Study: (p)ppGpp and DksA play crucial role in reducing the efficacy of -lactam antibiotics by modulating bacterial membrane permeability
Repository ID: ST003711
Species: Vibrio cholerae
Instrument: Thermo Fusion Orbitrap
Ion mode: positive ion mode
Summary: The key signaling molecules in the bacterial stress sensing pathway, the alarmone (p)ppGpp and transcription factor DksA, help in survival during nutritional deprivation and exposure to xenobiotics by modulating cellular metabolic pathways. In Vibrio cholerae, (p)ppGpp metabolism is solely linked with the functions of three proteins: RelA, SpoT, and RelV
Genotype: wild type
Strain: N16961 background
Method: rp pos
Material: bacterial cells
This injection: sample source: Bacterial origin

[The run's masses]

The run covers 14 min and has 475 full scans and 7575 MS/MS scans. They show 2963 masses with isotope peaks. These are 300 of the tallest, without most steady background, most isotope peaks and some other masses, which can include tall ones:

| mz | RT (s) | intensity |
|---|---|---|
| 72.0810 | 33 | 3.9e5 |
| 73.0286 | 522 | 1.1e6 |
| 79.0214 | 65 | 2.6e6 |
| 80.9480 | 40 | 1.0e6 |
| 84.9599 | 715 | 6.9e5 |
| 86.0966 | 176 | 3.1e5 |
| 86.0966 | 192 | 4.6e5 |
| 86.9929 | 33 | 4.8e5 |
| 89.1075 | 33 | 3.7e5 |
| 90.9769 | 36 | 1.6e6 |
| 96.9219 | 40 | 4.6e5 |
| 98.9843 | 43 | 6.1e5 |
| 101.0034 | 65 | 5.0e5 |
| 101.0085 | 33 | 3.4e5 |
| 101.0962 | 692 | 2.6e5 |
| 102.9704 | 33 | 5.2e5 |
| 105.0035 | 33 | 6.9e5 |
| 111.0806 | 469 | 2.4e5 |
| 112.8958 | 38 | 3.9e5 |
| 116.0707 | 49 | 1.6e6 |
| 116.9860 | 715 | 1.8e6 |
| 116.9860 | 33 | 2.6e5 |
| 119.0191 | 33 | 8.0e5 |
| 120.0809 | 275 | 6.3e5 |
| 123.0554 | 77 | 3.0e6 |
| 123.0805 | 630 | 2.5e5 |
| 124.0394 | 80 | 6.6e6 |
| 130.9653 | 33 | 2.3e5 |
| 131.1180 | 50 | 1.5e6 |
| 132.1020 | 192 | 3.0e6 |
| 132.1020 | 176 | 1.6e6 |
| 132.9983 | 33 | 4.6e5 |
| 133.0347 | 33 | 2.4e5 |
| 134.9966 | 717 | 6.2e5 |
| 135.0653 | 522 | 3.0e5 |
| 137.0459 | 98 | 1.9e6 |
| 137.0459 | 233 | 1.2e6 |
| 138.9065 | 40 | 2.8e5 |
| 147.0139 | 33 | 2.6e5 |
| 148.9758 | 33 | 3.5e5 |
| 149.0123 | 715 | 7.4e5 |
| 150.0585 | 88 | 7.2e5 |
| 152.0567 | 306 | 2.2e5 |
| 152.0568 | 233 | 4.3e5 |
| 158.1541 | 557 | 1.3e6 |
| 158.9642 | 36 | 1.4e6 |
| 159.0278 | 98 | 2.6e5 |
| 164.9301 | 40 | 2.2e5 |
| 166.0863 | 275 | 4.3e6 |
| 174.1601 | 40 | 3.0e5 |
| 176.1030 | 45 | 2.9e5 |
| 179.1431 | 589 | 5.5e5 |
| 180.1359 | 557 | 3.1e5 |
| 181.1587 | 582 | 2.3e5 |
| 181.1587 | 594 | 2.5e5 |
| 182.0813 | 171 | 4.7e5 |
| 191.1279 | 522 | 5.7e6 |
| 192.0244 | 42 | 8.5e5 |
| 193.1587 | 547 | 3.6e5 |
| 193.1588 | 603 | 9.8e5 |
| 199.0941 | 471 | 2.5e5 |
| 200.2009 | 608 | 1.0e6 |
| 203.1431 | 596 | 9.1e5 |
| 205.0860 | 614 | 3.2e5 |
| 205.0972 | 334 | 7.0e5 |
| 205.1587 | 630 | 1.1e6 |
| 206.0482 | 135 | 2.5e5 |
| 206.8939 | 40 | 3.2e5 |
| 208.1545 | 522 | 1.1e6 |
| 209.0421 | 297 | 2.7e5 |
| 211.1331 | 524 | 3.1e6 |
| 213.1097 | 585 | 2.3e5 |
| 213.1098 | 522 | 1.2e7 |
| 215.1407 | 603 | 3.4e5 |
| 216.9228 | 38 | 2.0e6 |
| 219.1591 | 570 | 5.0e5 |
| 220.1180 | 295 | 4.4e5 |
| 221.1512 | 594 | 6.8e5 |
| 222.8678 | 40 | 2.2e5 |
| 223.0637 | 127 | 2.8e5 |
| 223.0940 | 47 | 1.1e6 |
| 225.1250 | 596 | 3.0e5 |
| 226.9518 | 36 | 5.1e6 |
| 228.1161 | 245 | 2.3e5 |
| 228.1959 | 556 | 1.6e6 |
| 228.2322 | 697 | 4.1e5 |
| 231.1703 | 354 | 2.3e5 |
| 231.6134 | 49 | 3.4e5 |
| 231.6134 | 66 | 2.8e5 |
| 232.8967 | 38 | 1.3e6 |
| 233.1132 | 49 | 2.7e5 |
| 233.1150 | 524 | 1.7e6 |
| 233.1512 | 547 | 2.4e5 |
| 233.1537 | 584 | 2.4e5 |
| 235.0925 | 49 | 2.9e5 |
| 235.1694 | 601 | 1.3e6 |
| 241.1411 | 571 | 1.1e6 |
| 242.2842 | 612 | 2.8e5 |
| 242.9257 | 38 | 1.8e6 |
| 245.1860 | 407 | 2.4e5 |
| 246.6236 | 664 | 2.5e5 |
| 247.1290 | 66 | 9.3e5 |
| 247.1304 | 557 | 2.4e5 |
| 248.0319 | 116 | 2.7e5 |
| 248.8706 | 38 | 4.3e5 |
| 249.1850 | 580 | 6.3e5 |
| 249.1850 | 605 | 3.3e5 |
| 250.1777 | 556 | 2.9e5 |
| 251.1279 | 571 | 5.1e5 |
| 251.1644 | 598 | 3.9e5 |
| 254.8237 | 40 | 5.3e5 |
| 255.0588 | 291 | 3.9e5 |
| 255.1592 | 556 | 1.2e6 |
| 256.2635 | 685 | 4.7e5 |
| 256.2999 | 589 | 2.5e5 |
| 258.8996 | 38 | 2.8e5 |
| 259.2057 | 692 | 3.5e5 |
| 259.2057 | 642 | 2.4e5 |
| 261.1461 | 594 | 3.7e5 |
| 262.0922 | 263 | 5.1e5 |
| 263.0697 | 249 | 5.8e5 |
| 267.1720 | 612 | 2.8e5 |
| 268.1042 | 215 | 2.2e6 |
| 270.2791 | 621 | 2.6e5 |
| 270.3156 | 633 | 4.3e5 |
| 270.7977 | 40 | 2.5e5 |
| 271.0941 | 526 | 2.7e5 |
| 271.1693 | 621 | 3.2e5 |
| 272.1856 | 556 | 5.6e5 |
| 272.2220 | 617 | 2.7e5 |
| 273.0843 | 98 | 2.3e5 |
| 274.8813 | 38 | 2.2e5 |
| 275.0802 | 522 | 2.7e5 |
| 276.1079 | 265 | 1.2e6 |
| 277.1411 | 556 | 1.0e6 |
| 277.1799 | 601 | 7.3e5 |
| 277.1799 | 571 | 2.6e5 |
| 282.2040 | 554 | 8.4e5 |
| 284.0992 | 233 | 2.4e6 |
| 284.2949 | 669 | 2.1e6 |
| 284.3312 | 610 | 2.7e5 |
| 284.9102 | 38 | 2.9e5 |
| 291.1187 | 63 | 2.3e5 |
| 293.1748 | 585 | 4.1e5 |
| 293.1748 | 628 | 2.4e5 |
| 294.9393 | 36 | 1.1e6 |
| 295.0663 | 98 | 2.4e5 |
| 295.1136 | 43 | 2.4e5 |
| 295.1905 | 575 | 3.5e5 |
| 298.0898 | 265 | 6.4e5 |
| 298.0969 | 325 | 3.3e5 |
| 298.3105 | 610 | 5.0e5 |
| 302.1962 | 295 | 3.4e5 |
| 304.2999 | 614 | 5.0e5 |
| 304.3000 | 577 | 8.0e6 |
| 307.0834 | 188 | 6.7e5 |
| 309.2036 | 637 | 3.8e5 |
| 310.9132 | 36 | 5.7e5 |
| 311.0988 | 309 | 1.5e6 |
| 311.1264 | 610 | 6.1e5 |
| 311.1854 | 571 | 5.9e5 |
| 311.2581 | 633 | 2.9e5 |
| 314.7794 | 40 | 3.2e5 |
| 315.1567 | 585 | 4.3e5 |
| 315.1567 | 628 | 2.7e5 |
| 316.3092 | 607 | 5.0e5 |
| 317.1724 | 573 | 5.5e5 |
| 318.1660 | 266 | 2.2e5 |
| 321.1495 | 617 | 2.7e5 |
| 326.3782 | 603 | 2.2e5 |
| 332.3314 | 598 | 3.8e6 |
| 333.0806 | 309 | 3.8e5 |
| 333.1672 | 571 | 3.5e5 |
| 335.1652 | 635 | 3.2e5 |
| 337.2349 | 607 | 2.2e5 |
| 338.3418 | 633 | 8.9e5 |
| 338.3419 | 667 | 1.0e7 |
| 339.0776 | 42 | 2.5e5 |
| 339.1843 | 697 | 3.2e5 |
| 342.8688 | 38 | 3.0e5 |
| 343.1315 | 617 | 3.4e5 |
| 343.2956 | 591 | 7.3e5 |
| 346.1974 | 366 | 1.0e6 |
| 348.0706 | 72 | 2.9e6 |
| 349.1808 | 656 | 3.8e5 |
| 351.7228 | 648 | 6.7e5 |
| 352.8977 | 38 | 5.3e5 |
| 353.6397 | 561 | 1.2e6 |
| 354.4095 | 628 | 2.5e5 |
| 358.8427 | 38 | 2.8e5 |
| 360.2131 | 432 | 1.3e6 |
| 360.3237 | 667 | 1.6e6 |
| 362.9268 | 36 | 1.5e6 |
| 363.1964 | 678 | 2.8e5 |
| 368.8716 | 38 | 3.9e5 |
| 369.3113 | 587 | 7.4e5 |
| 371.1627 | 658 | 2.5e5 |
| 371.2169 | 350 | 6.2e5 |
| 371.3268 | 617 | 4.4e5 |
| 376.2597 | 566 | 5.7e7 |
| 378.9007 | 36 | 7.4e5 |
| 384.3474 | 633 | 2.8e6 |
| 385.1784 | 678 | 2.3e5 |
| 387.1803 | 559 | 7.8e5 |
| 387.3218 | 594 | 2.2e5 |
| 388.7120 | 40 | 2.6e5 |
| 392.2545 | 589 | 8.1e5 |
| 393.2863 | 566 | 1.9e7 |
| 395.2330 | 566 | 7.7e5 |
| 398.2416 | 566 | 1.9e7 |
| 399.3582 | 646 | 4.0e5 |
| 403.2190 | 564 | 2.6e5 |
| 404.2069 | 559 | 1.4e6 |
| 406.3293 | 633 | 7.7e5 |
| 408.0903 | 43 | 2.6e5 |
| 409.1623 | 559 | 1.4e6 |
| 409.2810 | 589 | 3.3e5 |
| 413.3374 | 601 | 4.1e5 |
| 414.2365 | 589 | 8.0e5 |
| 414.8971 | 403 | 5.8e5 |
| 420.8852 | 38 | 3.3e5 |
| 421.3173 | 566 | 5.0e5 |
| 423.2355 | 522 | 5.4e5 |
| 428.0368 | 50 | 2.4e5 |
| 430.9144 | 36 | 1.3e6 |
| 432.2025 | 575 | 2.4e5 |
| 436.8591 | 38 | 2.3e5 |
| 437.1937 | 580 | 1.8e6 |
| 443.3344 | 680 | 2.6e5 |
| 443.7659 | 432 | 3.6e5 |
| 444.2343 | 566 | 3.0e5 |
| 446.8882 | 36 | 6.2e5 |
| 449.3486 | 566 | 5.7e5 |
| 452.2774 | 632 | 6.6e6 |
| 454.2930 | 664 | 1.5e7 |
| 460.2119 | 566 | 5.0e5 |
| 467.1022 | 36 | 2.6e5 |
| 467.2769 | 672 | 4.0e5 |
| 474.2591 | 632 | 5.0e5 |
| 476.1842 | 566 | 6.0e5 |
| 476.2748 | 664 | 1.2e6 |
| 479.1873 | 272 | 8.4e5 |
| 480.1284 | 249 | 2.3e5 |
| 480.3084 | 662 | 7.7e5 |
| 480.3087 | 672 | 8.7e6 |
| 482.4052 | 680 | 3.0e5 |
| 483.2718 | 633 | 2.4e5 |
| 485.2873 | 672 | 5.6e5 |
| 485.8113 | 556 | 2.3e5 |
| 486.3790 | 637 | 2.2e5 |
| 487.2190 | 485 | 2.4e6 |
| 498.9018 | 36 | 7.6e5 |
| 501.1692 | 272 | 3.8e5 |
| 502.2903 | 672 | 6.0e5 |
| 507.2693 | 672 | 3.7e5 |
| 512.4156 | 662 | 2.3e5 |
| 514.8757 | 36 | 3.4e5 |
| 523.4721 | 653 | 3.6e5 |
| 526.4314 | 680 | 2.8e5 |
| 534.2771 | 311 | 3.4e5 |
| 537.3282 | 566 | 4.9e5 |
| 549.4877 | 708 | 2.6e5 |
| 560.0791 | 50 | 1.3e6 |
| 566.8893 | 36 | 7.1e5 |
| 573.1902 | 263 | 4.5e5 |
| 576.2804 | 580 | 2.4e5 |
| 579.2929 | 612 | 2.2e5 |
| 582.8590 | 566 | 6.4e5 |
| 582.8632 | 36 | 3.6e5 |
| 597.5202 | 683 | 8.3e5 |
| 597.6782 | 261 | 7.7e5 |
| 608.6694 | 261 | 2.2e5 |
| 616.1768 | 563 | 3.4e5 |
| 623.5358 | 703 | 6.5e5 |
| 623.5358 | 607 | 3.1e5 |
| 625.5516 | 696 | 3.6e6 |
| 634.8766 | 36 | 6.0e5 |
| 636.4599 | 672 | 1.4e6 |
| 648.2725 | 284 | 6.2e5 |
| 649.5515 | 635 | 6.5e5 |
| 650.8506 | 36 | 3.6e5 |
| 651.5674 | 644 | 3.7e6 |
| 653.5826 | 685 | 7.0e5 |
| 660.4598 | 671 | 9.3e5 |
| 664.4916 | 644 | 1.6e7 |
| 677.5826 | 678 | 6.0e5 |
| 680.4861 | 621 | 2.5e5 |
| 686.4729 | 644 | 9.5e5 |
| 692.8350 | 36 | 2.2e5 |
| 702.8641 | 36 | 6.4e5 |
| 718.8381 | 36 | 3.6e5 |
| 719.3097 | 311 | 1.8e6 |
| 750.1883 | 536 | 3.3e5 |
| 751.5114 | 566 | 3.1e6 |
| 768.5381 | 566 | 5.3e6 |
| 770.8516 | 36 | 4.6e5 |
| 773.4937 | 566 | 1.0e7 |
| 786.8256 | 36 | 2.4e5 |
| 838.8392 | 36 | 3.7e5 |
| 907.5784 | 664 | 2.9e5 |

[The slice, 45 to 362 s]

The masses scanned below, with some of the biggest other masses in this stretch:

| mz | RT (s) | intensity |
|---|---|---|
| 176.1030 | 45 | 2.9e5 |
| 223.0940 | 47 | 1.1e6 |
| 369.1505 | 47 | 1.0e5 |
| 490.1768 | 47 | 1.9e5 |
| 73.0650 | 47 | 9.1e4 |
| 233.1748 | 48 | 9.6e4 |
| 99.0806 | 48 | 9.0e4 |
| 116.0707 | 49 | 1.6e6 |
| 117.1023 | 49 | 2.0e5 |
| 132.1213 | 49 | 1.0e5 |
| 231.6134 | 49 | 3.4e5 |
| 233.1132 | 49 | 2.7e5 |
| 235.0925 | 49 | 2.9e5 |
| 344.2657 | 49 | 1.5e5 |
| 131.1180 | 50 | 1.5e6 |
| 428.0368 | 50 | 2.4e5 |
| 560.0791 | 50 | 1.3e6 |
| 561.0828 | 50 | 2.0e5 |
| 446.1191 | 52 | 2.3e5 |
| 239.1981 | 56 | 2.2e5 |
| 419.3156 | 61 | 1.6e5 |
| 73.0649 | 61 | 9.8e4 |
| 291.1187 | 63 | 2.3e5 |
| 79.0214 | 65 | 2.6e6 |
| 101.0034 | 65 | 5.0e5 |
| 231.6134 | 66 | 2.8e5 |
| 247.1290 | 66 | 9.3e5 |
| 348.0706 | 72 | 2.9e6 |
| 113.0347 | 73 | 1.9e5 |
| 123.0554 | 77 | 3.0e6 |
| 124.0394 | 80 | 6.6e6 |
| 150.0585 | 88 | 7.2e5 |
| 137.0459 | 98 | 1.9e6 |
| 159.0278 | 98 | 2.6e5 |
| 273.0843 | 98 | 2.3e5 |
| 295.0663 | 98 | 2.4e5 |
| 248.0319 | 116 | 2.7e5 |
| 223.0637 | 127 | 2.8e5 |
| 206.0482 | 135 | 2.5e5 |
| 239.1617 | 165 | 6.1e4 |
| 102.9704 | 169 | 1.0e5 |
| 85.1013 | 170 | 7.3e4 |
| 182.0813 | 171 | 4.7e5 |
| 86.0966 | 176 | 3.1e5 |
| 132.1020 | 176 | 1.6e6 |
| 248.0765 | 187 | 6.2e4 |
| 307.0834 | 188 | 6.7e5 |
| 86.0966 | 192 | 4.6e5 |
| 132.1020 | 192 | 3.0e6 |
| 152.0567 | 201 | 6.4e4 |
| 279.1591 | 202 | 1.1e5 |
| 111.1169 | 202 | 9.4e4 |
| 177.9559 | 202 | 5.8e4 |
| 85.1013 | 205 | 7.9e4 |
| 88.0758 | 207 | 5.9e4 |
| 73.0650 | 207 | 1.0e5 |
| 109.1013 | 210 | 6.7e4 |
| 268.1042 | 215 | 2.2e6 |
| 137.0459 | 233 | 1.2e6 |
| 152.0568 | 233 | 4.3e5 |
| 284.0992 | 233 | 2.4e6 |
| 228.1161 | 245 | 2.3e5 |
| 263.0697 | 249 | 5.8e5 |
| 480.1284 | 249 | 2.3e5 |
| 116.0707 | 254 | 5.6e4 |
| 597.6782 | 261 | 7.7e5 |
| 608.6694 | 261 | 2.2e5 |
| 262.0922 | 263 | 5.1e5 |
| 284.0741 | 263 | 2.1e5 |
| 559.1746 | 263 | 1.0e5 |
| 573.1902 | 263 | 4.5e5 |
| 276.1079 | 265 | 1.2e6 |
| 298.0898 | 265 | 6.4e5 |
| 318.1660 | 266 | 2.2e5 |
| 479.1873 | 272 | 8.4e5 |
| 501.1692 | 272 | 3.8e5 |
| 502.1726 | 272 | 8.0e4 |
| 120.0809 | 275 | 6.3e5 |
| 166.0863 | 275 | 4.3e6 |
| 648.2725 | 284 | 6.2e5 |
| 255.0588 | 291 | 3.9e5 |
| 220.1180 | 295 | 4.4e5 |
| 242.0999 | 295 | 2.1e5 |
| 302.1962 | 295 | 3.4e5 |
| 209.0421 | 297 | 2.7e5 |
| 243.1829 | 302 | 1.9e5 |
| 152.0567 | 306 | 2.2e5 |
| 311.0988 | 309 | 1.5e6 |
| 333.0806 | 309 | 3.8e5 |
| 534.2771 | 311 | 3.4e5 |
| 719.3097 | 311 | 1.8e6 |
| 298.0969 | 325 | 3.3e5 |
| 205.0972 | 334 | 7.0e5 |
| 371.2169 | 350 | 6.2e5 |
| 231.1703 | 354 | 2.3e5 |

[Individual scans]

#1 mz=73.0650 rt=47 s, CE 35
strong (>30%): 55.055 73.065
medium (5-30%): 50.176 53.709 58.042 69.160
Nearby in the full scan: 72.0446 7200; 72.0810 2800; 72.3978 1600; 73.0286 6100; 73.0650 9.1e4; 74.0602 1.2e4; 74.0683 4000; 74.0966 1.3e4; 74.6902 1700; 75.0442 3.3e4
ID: Ion C4H9O+, likely [M+H]+ of C4H8O; structure open. Estimated probability 0.95.
Chance of each structure for C4H8O [M+H]+: Butanone, CCC(C)=O: 47% | 2-methylpropanal, CC(C)C=O: 11% | something else: 42%

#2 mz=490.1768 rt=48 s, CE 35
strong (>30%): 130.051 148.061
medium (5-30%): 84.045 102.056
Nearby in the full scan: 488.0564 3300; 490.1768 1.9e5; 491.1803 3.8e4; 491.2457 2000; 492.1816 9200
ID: Reads as magnesium adduct ion (MgC17H30N4O11+). Estimated probability 0.56.

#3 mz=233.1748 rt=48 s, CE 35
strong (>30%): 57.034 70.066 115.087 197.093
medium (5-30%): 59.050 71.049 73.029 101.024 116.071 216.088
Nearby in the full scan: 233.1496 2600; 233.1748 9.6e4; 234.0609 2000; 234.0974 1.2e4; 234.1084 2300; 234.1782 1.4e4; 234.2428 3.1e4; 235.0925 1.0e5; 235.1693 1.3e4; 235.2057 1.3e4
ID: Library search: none. Formula: undetermined. Small ions: 73.029 C3H5O2+, 71.049 C4H7O+, 70.066 C4H8N+, 59.050 C3H7O+, 57.034 C3H5O+. Commonly read as 70.066 (proline immonium), though other structures fit.

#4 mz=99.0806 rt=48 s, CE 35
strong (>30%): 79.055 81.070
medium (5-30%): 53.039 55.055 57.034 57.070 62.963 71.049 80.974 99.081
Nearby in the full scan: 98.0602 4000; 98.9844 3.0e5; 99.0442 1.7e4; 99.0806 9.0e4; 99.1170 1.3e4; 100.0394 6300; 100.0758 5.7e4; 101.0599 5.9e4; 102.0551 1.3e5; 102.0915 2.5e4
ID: Assigned product ions: 81.070 C6H9+, 71.049 C4H7O+, 57.070 C4H9+, 57.034 C3H5O+, 55.055 C4H7+, 53.039 C4H5+. Ion C6H11O+, likely [M+H]+ of C6H10O; structure open. Estimated probability 0.77. The spectrum may be mixed.
Chance of each structure for C6H10O [M+H]+: Cyclohexanone, O=C1CCCCC1: 21% | 3-methylcyclopentanone, CC1CCC(=O)C1: 8% | 4-hexen-3-one, CC=CC(=O)CC: 7% | something else: 64%

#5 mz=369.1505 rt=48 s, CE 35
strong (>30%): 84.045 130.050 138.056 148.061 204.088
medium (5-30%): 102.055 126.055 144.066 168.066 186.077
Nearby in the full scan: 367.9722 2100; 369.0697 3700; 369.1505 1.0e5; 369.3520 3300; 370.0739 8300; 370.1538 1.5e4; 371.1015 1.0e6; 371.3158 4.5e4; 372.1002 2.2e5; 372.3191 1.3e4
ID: Assigned product ions: 148.061 C5H10NO4+, 138.056 C7H8NO2+, 84.045 C4H6NO+. Ion formula probably C13H25N2O10+. Estimated probability 0.50.

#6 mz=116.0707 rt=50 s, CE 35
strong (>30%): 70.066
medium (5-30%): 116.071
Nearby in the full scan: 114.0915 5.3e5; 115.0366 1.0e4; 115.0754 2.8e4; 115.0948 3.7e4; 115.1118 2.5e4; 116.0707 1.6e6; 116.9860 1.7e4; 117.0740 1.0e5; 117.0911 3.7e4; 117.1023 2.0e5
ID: Likely Proline, O=C(O)C1CCCN1 (C5H9NO2, [M+H]+). Estimated probability 0.85. Class: Carboxylic acids and derivatives. This scan alone may not settle the call.
Chance of each structure for C5H9NO2 [M+H]+: Proline, O=C(O)C1CCCN1: 85% | something else: 15%

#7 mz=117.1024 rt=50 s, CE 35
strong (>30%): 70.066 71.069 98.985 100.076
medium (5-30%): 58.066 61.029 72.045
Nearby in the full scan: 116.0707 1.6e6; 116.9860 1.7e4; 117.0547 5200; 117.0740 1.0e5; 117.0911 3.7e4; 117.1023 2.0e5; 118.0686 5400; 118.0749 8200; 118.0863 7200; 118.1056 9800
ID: Assigned product ions: 100.076 C5H10NO+, 70.066 C4H8N+. Ion formula C5H13N2O+; adduct and structure open. Estimated probability 1.00.

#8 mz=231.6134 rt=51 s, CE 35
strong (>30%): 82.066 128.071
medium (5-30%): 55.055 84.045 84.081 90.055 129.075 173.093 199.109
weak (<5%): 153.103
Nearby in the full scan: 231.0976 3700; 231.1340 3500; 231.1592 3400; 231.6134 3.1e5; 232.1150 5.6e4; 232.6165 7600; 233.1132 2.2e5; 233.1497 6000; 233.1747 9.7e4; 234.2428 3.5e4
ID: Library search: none. Formula: undetermined.

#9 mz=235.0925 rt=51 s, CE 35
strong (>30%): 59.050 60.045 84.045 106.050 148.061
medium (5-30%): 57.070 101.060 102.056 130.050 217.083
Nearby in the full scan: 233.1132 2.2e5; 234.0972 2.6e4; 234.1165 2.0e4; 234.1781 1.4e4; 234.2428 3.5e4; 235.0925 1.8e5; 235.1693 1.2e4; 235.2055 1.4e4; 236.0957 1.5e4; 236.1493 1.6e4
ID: Fragments: 217.083 C8H13N2O5+, 148.061 C5H10NO4+, 106.050 C3H8NO3+, 84.045 C4H6NO+, 60.045 C2H6NO+, 59.050 C3H7O+. Tentatively H-glu-ser-oh, NC(CCC(=O)O)C(=O)NC(CO)C(=O)O or a related isomer (C8H14N2O6, [M+H]+). Estimated probability 0.68.

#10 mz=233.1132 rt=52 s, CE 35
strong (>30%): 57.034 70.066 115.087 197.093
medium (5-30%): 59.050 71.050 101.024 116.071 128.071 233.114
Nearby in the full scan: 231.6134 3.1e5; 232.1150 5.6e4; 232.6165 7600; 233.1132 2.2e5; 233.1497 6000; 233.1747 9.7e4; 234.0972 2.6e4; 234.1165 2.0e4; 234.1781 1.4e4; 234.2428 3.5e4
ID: Assigned product ions: 115.087 C5H11N2O+, 70.066 C4H8N+. Likely N2-Succinyl-ornithine, NCCCC(NC(=O)CCC(=O)O)C(=O)O (C9H16N2O5, [M+H]+). Estimated probability 0.74. Class: Carboxylic acids and derivatives.
Chance of each structure for C9H16N2O5 [M+H]+: N2-Succinyl-ornithine, NCCCC(NC(=O)CCC(=O)O)C(=O)O: 74% | something else: 26%

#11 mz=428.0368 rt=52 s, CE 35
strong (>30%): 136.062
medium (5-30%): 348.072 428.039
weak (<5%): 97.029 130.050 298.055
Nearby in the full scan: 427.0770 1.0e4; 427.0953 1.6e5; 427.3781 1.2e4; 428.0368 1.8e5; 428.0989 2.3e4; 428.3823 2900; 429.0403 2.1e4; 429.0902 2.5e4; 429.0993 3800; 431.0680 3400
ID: Fragment formulas: 348.072 C10H15N5O7P+, 136.062 C5H6N5+. Tentatively Adenosine 5'-diphosphate, Nc1ncnc2c1ncn2C1OC(COP(=O)(O)OP(=O)(O)O)C(O)C1O (C10H15N5O10P2, [M+H]+). Estimated probability 0.69. Class: Purine nucleotides.
Chance of each structure for C10H15N5O10P2 [M+H]+: Adenosine 5'-diphosphate, Nc1ncnc2c1ncn2C1OC(COP(=O)(O)OP(=O)(O)O)C(O)C1O: 69% | Adenosine 3',5'-diphosphate, Nc1ncnc2c1ncn2C1OC(COP(=O)(O)O)C(OP(=O)(O)O)C1O: 5% | something else: 26%

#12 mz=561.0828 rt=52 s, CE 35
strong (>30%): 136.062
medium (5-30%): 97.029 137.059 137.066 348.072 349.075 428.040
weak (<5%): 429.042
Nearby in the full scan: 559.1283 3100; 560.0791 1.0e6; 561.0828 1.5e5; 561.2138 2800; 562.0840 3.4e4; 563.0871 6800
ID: [M+H]+ of C15H23N5O14P2: Adenosine 5'-diphosphoribose, Nc1ncnc2c1ncn2C1OC(COP(=O)(O)OP(=O)(O)OCC(O)C(O)C(O)C=O)C(O)C1O, or an isomer much like it. Estimated probability 0.93. Class: Purine nucleotides. What was isolated is the M+1 isotope of that ion.

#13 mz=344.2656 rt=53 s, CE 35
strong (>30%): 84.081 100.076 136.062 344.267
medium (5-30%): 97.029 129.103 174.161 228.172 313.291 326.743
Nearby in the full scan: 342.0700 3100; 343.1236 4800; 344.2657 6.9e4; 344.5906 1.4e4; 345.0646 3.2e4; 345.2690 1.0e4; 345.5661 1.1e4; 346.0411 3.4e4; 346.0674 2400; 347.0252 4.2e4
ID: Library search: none. Tentative formulas, best first: C16H34N5O3+, score 0.82. The first would be C16H33N5O3 as [M+H]+. Under C16H34N5O3+: assigned ions: 136.062 C5H6N5+, 84.081 C5H10N+.

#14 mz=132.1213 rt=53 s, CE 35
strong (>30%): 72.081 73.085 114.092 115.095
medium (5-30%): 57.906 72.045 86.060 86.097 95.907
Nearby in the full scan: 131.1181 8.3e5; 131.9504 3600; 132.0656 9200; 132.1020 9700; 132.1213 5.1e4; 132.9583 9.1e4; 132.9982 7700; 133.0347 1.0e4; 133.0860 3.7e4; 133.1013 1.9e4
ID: N-acetylputrescine, CC(=O)NCCCCN; C6H14N2O, [M+H]+. No standard was run. What was isolated is the M+1 isotope of that ion. Estimated probability 0.93.

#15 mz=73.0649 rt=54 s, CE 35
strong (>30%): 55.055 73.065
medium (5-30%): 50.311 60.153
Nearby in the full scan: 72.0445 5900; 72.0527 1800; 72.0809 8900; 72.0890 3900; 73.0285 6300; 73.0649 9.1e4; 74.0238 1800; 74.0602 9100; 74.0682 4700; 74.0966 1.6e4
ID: Ion C4H9O+, likely [M+H]+ of C4H8O; structure open. This scan alone may not settle the call. Estimated probability 0.88.
Chance of each structure for C4H8O [M+H]+: Butanone, CCC(C)=O: 42% | 2-methylpropanal, CC(C)C=O: 10% | something else: 48%

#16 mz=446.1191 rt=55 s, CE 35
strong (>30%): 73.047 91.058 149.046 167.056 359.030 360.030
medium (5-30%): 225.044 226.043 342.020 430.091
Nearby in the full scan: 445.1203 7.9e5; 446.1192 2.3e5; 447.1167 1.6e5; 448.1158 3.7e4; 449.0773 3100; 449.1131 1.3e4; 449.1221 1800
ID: Reads as siloxane background ion. Estimated probability 0.95.

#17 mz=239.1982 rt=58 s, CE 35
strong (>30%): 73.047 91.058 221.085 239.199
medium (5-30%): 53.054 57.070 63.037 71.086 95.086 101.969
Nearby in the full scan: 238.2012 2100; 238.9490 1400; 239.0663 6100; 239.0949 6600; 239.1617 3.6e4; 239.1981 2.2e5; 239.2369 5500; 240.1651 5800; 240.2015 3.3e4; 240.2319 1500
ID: Reads as siloxane background ion. Estimated probability 0.95.

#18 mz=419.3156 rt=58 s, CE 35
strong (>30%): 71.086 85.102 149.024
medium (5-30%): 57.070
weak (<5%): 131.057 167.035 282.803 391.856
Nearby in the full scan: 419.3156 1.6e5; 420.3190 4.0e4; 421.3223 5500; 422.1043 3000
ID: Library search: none. Tentative formulas, best first: C26H43O4+, score 0.88. The first would be C26H42O4 as [M+H]+. Under C26H43O4+: assigned product ions: 149.024 C8H5O3+, 85.102 C6H13+, 71.086 C5H11+, 57.070 C4H9+.

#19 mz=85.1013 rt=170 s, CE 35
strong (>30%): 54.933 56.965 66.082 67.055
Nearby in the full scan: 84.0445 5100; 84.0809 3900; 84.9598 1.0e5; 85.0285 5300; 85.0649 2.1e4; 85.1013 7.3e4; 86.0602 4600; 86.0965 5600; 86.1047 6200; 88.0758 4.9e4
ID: Ion formula C6H13+; adduct and structure open. This scan alone may not settle the call. Some main peaks are unassigned, so the spectrum may be mixed. The spectrum may be mixed.

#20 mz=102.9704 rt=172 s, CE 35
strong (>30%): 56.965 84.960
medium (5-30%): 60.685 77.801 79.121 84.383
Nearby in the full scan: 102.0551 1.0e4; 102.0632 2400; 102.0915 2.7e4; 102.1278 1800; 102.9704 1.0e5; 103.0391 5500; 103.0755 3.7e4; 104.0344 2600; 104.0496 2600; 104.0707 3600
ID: Reads as inorganic or metal-containing ion. Estimated probability 0.80.

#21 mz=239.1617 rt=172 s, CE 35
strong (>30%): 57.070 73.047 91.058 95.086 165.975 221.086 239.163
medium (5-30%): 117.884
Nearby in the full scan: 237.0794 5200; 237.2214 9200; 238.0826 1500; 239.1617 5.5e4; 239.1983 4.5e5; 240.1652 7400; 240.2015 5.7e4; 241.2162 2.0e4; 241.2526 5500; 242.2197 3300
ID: Reads as siloxane background ion. Estimated probability 0.95. The spectrum may be mixed.

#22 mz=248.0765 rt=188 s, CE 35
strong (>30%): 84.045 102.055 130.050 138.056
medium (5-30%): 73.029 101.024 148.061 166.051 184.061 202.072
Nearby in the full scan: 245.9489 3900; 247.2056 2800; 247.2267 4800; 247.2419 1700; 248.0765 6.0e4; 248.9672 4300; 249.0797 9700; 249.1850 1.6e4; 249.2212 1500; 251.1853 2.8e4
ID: Tentatively N(2)-Succinylglutamate, O=C(O)CCC(=O)NC(CCC(=O)O)C(=O)O (C9H13NO7, [M+H]+). Estimated probability 0.63.
Chance of each structure for C9H13NO7 [M+H]+: N(2)-Succinylglutamate, O=C(O)CCC(=O)NC(CCC(=O)O)C(=O)O: 63% | something else: 37%

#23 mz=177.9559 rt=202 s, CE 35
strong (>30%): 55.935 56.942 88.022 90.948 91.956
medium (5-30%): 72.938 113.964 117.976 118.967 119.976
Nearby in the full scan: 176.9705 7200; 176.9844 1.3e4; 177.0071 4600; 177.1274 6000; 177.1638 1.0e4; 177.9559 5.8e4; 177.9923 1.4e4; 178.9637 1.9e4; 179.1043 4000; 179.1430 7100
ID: Reads as inorganic or metal-containing ion. Estimated probability 0.80.

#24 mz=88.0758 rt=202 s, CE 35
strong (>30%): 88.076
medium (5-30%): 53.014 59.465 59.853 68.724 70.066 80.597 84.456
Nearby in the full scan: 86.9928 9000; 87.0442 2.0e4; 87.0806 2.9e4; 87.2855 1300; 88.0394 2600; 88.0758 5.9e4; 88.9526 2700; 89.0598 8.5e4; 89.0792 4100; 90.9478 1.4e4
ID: Ion formula C4H10NO+; adduct and structure open. This scan alone may not settle the call.

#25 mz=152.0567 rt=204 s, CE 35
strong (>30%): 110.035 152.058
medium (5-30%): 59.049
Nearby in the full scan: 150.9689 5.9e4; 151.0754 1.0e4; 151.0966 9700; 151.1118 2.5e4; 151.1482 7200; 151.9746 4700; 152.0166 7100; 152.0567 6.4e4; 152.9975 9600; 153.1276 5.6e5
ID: Ion formula C5H6N5O+; adduct and structure open. This scan alone may not settle the call. Estimated probability 0.98.

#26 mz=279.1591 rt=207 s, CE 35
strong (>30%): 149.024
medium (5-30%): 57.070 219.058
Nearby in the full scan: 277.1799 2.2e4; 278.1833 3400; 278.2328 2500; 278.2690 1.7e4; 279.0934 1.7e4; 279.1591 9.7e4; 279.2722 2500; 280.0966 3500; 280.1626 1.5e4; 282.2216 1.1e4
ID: Fragment formulas: 149.024 C8H5O3+, 57.070 C4H9+. [M+H]+ of C16H22O4; probably Dibutyl phthalate, CCCCOC(=O)c1ccccc1C(=O)OCCCC or a near isomer. Estimated probability 0.82.

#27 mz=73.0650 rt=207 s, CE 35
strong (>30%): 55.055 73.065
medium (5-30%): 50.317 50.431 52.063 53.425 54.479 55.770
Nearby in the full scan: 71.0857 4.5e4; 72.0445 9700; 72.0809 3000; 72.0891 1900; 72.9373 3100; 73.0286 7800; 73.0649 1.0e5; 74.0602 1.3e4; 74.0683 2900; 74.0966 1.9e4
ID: Ion C4H9O+, likely [M+H]+ of C4H8O; structure open. Estimated probability 0.82.
Chance of each structure for C4H8O [M+H]+: Butanone, CCC(C)=O: 16% | 2-methylpropanal, CC(C)C=O: 9% | Butanal, CCCC=O: 5% | Cyclobutanol, OC1CCC1: 4% | something else: 66%

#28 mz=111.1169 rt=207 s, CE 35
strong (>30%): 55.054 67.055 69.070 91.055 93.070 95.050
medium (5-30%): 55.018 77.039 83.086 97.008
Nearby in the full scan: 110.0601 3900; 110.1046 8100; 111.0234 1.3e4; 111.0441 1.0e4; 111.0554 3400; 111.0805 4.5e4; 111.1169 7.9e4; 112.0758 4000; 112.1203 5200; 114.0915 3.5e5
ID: Fragments: 83.086 C6H11+, 69.070 C5H9+, 67.055 C5H7+, 55.054 C4H7+. Ion formula C8H15+; adduct and structure open.

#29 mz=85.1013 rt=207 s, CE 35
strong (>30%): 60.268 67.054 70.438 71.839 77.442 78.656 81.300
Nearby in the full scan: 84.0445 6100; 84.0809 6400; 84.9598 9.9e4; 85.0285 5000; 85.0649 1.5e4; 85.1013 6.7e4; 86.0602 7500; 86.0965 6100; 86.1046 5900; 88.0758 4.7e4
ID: Ion formula probably C6H13+. This scan alone may not settle the call. Some main peaks are unassigned, so the spectrum may be mixed. The spectrum may be mixed.

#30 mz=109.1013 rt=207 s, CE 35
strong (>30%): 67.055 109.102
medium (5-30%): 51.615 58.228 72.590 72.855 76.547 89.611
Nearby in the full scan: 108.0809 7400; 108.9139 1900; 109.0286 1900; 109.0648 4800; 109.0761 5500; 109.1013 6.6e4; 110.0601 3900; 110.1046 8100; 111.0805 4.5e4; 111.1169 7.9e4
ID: Ion formula C8H13+; adduct and structure open. This scan alone may not settle the call.

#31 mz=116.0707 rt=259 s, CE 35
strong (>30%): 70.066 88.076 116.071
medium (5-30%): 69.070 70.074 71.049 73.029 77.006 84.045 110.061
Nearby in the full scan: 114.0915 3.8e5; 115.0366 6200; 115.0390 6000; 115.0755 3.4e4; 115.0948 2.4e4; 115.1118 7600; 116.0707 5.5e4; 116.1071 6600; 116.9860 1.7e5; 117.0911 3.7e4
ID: Fragment formulas: 88.076 C4H10NO+, 84.045 C4H6NO+, 71.049 C4H7O+, 70.066 C4H8N+. Ion C5H10NO2+, likely [M+H]+ of C5H9NO2; structure open. Estimated probability 0.83.

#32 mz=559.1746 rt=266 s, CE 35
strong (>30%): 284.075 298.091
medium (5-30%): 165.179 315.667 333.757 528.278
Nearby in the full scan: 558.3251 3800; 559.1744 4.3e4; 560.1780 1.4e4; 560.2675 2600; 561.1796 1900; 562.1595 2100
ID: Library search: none. Tentative formulas, best first: C27H31N2O9S+, score 0.19.

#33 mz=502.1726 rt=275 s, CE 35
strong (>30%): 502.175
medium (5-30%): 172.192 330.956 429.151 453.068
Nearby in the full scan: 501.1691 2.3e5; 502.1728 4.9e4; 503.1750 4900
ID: Ion formula probably C19H30N2NaO12+. What was isolated is the M+1 isotope of that ion.

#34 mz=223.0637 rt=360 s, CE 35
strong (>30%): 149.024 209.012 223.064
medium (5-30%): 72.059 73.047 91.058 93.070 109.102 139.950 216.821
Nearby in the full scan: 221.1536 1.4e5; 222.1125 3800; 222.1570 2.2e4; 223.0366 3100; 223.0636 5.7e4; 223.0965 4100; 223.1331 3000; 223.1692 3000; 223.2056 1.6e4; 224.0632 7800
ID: Reads as metal adduct ion. Estimated probability 0.55.

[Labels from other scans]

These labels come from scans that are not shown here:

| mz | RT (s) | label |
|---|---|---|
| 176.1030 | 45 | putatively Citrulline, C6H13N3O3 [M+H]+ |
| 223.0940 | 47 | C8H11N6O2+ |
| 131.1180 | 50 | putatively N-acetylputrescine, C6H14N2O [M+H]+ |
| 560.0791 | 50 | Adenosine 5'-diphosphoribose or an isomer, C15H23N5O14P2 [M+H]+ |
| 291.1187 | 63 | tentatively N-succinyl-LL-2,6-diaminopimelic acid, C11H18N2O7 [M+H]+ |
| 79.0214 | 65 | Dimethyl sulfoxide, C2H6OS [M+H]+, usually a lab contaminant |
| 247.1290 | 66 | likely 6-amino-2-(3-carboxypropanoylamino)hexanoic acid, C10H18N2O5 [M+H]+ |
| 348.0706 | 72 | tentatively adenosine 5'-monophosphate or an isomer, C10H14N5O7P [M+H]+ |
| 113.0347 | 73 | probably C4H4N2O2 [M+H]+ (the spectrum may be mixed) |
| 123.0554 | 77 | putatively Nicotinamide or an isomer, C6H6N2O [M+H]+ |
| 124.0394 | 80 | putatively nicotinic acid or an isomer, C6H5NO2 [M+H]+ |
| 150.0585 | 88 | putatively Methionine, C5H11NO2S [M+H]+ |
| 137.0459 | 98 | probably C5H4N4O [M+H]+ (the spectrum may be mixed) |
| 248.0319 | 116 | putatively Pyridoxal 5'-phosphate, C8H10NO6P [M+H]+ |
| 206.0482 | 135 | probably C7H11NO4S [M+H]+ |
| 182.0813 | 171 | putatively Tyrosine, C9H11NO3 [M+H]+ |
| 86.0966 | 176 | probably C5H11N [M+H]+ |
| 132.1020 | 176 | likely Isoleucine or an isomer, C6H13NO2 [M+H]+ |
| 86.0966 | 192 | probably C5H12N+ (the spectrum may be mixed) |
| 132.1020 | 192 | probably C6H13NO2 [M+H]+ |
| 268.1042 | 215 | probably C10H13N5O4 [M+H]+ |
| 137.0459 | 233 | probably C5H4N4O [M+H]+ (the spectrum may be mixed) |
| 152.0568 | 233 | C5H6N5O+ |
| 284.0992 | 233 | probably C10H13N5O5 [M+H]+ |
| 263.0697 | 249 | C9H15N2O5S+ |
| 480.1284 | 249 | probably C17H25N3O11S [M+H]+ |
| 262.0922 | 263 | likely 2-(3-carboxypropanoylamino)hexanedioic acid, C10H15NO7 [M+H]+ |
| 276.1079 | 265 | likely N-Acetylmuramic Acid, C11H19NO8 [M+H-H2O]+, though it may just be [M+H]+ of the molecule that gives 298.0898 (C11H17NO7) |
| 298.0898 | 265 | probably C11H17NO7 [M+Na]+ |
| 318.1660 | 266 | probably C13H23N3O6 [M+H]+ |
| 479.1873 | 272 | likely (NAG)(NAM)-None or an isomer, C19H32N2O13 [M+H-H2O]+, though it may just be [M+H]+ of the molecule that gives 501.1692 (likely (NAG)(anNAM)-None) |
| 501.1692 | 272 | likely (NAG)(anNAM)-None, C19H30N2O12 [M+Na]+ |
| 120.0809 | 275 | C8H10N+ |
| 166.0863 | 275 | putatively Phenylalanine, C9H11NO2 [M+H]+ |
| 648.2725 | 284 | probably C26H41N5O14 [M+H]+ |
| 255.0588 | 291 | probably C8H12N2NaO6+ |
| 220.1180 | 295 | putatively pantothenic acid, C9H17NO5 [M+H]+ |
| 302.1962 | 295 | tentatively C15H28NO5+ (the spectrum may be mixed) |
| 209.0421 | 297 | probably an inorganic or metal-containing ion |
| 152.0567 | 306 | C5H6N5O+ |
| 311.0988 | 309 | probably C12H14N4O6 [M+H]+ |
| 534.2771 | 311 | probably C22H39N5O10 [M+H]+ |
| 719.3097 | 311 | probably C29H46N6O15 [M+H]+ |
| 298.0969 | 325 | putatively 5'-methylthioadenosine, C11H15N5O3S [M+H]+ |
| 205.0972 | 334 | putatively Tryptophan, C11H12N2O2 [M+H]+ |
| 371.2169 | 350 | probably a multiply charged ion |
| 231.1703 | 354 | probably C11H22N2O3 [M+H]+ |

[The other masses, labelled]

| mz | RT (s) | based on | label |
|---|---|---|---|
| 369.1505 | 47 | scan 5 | tentatively C13H25N2O10+ |
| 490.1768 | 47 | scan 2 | probably a magnesium adduct ion |
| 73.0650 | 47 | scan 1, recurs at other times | probably C4H8O [M+H]+ (perhaps background, or a peak's tail) |
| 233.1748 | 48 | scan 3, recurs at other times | no label (perhaps background, or a peak's tail) |
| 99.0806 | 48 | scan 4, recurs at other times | probably C6H10O [M+H]+ (the spectrum may be mixed) (perhaps background, or a peak's tail) |
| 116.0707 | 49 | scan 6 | likely Proline, C5H9NO2 [M+H]+ |
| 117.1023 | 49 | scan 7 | C5H13N2O+ |
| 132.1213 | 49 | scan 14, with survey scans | probably an isotope peak of 131.1180 |
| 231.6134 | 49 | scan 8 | no label |
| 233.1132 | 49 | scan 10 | likely N2-Succinyl-ornithine, C9H16N2O5 [M+H]+ |
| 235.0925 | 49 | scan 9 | tentatively H-glu-ser-oh or an isomer, C8H14N2O6 [M+H]+ |
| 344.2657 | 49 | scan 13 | no label |
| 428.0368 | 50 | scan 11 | tentatively Adenosine 5'-diphosphate, C10H15N5O10P2 [M+H]+ |
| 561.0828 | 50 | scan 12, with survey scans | probably an isotope peak of 560.0791 |
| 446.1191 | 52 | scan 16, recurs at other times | probably a siloxane background ion (perhaps background, or a peak's tail) |
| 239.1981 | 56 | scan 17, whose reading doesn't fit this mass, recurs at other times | no label (perhaps background, or a peak's tail) |
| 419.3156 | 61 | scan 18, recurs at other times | no label (perhaps background, or a peak's tail) |
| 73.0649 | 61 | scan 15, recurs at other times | probably C4H8O [M+H]+ (perhaps background, or a peak's tail) |
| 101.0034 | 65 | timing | probably [M+Na]+ of the molecule that gives 79.0214 (Dimethyl sulfoxide), usually a lab contaminant |
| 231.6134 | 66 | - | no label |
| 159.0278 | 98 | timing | probably [M+Na]+ of the molecule that gives 137.0459 (C5H4N4O) |
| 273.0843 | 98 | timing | probably [2M+H]+ of the molecule that gives 137.0459 (C5H4N4O) |
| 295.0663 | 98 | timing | probably [2M+Na]+ of the molecule that gives 137.0459 (C5H4N4O) |
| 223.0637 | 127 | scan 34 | probably a metal adduct ion |
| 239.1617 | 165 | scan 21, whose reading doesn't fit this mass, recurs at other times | no label (perhaps background, or a peak's tail) |
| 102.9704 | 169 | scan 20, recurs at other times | probably an inorganic or metal-containing ion (perhaps background, or a peak's tail) |
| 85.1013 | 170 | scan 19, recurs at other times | probably C6H13+ (the spectrum may be mixed) (perhaps background, or a peak's tail) |
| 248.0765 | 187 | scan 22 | tentatively N(2)-Succinylglutamate, C9H13NO7 [M+H]+ |
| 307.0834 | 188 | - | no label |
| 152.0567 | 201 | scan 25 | probably C5H6N5O+ |
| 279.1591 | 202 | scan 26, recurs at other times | likely Dibutyl phthalate or an isomer, C16H22O4 [M+H]+, usually a lab contaminant (perhaps background, or a peak's tail) |
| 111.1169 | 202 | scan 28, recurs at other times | probably C8H15+ (perhaps background, or a peak's tail) |
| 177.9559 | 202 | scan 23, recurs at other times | probably an inorganic or metal-containing ion (perhaps background, or a peak's tail) |
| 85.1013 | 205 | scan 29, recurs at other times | tentatively C6H13+ (the spectrum may be mixed) (perhaps background, or a peak's tail) |
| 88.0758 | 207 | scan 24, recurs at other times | probably C4H10NO+ (perhaps background, or a peak's tail) |
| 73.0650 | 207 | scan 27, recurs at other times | probably C4H8O [M+H]+ (perhaps background, or a peak's tail) |
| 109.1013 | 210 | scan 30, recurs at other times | probably C8H13+ (perhaps background, or a peak's tail) |
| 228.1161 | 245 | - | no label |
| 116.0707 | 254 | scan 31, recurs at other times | probably C5H9NO2 [M+H]+ (perhaps background, or a peak's tail) |
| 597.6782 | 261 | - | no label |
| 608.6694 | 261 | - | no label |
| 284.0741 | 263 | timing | probably [M+Na]+ of the molecule that gives 262.0922 (likely 2-(3-carboxypropanoylamino)hexanedioic acid) |
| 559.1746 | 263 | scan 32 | no label |
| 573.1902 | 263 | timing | probably [2M+Na]+ of the molecule that gives 298.0898 (C11H17NO7) |
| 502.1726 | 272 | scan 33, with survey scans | probably an isotope peak of 501.1692 |
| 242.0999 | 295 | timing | probably [M+Na]+ of the molecule that gives 220.1180 (putatively pantothenic acid) |
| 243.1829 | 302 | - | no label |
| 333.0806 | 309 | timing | probably [M+Na]+ of the molecule that gives 311.0988 (C12H14N4O6) |

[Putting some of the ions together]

- At 65 s, 2 masses probably come from one molecule, Dimethyl sulfoxide (C2H6OS), usually a lab contaminant: 79.0214 [M+H]+ and 101.0034 [M+Na]+.
- At 98 s, 4 masses probably come from one molecule, C5H4N4O: 137.0459 [M+H]+, 159.0278 [M+Na]+, 273.0843 [2M+H]+ and 295.0663 [2M+Na]+.
- At 263 s, 2 masses probably come from one molecule, likely 2-(3-carboxypropanoylamino)hexanedioic acid (C10H15NO7): 262.0922 [M+H]+ and 284.0741 [M+Na]+.
- At 265 s, 2 masses probably come from one molecule, C11H17NO7: 298.0898 [M+Na]+ and 573.1902 [2M+Na]+.
- At 295 s, 2 masses probably come from one molecule, putatively pantothenic acid (C9H17NO5): 220.1180 [M+H]+ and 242.0999 [M+Na]+.
- At 309 s, 2 masses probably come from one molecule, C12H14N4O6: 311.0988 [M+H]+ and 333.0806 [M+Na]+.